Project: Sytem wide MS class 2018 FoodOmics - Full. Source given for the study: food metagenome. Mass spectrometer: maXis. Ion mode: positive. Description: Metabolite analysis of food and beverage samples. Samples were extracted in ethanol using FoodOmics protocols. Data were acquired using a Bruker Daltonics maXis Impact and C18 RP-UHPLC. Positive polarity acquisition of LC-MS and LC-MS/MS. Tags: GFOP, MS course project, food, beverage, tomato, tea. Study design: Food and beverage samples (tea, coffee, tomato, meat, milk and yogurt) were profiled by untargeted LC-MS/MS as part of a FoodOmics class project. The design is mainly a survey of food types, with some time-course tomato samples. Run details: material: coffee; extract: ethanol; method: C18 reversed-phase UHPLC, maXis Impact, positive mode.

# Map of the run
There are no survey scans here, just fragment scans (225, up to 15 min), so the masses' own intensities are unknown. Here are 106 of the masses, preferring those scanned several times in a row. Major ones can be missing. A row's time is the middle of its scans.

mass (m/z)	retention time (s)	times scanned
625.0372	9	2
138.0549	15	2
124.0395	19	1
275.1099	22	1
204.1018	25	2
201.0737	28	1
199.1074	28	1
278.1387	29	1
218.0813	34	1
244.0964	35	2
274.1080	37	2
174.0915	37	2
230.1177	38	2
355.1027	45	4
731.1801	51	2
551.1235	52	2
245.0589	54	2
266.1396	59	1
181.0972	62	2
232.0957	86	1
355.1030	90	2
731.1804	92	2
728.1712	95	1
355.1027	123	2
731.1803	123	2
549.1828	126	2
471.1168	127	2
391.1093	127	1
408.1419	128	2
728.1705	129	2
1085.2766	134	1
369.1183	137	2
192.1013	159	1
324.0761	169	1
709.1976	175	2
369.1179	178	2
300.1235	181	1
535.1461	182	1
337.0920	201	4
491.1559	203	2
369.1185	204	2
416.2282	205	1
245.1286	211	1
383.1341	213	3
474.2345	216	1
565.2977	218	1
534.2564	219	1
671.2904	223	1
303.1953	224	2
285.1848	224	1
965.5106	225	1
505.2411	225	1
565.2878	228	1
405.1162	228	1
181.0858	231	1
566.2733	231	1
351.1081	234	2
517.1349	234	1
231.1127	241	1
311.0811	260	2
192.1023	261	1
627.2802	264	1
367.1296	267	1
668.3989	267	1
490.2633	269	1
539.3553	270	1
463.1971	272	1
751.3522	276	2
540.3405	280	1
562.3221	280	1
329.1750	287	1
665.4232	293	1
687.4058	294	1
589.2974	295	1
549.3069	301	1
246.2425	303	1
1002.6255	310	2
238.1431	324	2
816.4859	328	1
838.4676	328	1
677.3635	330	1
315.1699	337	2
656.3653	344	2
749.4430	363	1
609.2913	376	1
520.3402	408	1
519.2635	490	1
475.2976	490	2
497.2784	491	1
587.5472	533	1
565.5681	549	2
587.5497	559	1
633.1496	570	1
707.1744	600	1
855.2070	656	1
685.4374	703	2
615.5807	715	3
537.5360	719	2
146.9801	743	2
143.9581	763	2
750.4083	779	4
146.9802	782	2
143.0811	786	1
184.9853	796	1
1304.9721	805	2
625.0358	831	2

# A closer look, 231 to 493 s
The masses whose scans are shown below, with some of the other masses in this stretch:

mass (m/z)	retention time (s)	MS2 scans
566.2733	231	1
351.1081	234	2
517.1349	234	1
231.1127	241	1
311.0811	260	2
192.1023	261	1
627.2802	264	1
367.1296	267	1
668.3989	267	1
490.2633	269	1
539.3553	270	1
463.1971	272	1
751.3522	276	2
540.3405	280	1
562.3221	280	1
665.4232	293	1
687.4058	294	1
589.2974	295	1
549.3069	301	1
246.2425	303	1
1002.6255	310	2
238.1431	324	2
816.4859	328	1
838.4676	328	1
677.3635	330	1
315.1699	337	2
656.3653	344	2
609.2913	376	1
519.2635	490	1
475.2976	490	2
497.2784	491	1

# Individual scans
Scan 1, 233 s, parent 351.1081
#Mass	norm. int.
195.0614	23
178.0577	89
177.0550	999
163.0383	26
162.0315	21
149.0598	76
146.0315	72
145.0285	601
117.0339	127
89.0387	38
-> The ion is C17H19O8+. Confidence 1.00. Likely class: Cinnamic acids and derivatives.
Peak assignments:
  117.0339 C8H5O+
  145.0285 C9H5O2+
  149.0598 C9H9O2+
  177.0550 C10H9O3+ (C7H10O5 lost)

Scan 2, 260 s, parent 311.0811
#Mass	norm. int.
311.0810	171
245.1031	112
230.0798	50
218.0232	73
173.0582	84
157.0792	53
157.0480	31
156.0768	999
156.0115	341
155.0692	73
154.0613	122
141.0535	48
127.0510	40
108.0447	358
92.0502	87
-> Likely Sulfadimethoxine, COc1cc(NS(=O)(=O)c2ccc(N)cc2)nc(OC)n1 (C12H14N4O4S, [M+H]+). Confidence 0.79. Likely class: Benzene and substituted derivatives.
Peak assignments:
  92.0502 C6H6N+ (piece *c1ccc(N)cc1)
  108.0447 C6H6NO+
  154.0613 C6H8N3O2+ (piece *Nc1cc(OC)nc(OC)n1)
  156.0115 C6H6NO2S+ (piece *S(=O)(=O)c1ccc(N)cc1)
  156.0768 C6H10N3O2+ (piece *Nc1cc(OC)nc(OC)n1)
  218.0232 C6H8N3O4S+ (piece *S(=O)(=O)Nc1cc(OC)nc(OC)n1)
  245.1031 C12H13N4O2+ (H2O2S lost)
  311.0810 C12H15N4O4S+ (precursor)
Candidates for C12H14N4O4S [M+H]+, with the chance of each:
  Sulfadimethoxine, COc1cc(NS(=O)(=O)c2ccc(N)cc2)nc(OC)n1 0.79
  sulphamoprine, COc1cc(OC)nc(NS(=O)(=O)c2ccc(N)cc2)n1 0.09
  Sulfadoxine, COc1ncnc(NS(=O)(=O)c2ccc(N)cc2)c1OC 0.05
  none of these 0.07

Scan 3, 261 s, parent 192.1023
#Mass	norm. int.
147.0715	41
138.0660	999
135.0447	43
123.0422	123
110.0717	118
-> Tentative composition C11H14NO2+. This spectrum alone may not be enough to confirm it. Some main peaks are unassigned, so the spectrum may be mixed.

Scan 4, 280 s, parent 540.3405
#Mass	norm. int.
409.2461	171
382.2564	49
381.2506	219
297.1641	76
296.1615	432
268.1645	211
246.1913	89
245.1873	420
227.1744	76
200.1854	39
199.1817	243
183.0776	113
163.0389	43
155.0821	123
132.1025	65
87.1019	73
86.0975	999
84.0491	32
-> C26H46N5O7+; most likely C26H45N5O7 as [M+H]+. No structure assigned.

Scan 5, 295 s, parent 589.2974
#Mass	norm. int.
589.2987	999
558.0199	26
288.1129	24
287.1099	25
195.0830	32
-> Tentative composition C30H46NaO10+. A better scan would help confirm this.

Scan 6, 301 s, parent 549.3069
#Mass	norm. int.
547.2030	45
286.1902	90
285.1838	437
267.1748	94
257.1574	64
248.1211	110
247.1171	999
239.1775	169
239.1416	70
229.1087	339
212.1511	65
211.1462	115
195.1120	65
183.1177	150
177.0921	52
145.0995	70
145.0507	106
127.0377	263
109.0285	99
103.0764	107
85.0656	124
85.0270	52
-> Low-mass fragments fit 145.0507 C7H5N4+, 109.0285 C6H5O2+. No confident formula. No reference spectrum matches.

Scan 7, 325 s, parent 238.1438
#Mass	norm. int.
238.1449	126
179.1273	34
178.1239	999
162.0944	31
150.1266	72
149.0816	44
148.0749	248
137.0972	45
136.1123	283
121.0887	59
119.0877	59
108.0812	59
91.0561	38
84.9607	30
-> The ion is C13H20NO3+. A better scan would help confirm this.

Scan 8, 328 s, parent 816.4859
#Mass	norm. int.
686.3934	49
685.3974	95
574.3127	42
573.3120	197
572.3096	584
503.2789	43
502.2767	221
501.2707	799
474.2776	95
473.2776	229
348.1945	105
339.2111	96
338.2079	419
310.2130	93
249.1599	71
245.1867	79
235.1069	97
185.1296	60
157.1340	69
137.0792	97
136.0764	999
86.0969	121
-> C41H66N7O10+; most likely C41H65N7O10 as [M+H]+. No structure assigned. Confidence 0.75.
Peak assignments:
  86.0969 C5H12N+
  136.0764 C8H10NO+
  157.1340 C8H17N2O+
  235.1069 C12H15N2O3+
  245.1867 C12H25N2O3+
  249.1599 C14H21N2O2+
  310.2130 C16H28N3O3+
  348.1945 C21H24N4O+•
  474.2776 C17H40N5O10+
  685.3974 C40H53N4O6+
  686.3934 C39H52N5O6+

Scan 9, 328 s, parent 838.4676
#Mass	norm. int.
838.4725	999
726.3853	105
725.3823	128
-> Appears at about the same time as scan 8, and together they fit one molecule, C41H65N7O10, as [M+H]+ there and [M+Na]+ here. The ion is then C41H65N7NaO10+.
Peak assignments:
  725.3823 C35H54N6NaO9+ (C6H11NO lost)
  838.4725 C41H65N7NaO10+ (precursor)

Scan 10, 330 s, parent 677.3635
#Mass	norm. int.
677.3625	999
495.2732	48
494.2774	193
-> Tentative composition C34H50N6NaO7+. Confidence 0.67.

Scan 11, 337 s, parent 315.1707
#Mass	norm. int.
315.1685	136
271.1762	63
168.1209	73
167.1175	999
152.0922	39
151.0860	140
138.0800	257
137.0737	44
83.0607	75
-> Tentative composition C18H23N2O3+. Confidence 0.59.
Peak assignments:
  83.0607 C4H7N2+
  151.0860 C8H11N2O+ (C10H12O2 lost)
  167.1175 C9H15N2O+ (C9H8O2 lost)
  315.1685 C18H23N2O3+ (precursor)

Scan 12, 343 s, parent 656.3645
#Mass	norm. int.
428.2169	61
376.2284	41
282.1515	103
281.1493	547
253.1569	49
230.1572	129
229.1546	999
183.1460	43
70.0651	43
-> Tentative composition C34H50N5O8+. Confidence 0.61.
Peak assignments:
  70.0651 C4H8N+
  229.1546 C11H21N2O3+
  281.1493 C14H21N2O4+
  428.2169 C23H30N3O5+

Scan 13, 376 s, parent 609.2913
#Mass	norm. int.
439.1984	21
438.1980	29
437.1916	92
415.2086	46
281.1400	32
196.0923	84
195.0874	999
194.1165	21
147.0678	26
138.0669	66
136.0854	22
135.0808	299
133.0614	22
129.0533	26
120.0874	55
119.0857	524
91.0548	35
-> Low-mass fragments fit 135.0808 C9H11O+, 119.0857 C9H11+. No confident formula. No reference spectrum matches.

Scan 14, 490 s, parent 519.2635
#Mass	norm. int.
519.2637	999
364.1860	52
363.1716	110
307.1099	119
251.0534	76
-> Tentative composition C24H40N4NaO5S+. This ion alone may not settle the call. Confidence 0.60.
Peak assignments:
  363.1716 C17H28N2NaO3S+ (C7H12N2O2 lost)
  364.1860 C18H26N3O5+ (C6H14NNaS lost)
  519.2637 C24H40N4NaO5S+ (precursor)

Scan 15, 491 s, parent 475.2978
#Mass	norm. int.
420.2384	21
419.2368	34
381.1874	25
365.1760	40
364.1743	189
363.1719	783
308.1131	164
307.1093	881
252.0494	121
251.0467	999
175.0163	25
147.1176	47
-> C28H44O4P+; most likely C28H43O4P as [M+H]+. No structure assigned. Confidence 0.90.
Peak assignments:
  147.1176 C11H15+
  251.0467 C12H12O4P+
  307.1093 C16H20O4P+ (C12H24 lost)
  363.1719 C20H28O4P+ (C8H16 lost)

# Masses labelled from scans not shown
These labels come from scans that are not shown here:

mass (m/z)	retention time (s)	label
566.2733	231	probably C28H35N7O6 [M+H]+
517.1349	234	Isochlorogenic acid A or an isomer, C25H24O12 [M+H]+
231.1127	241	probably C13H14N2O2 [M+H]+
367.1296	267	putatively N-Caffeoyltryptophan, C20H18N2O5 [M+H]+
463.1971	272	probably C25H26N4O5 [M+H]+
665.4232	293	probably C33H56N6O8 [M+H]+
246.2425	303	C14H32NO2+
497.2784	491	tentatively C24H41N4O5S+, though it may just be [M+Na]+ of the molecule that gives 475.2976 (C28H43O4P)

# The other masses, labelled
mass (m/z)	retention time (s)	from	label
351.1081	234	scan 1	C17H19O8+
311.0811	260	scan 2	likely Sulfadimethoxine, C12H14N4O4S [M+H]+, often an added standard
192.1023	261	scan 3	tentatively C11H14NO2+ (the spectrum may be mixed)
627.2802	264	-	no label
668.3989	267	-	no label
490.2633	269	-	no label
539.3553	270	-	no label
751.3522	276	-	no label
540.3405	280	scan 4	probably C26H45N5O7 [M+H]+
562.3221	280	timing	probably [M+Na]+ of the molecule that gives 540.3405 (C26H45N5O7)
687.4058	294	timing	probably [M+Na]+ of the molecule that gives 665.4232 (C33H56N6O8)
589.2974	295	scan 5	tentatively C30H46NaO10+
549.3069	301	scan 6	no label
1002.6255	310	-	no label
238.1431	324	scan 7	probably C13H20NO3+
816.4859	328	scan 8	probably C41H65N7O10 [M+H]+
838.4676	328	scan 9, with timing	probably [M+Na]+ of the molecule that gives 816.4859 (C41H65N7O10)
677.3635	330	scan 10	tentatively C34H50N6NaO7+
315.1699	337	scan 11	tentatively C18H23N2O3+
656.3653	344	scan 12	tentatively C34H50N5O8+
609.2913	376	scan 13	no label
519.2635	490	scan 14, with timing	tentatively C24H40N4NaO5S+, though it may just be [M+2Na-H]+ of the molecule that gives 475.2976 (C28H43O4P)
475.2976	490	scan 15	probably C28H43O4P [M+H]+

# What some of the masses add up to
- At 280 s, 2 masses probably come from one molecule, C26H45N5O7: 540.3405 [M+H]+ and 562.3221 [M+Na]+.
- At 293 s, 2 masses probably come from one molecule, C33H56N6O8: 665.4232 [M+H]+ and 687.4058 [M+Na]+.
- At 328 s, 2 masses probably come from one molecule, C41H65N7O10: 816.4859 [M+H]+ and 838.4676 [M+Na]+.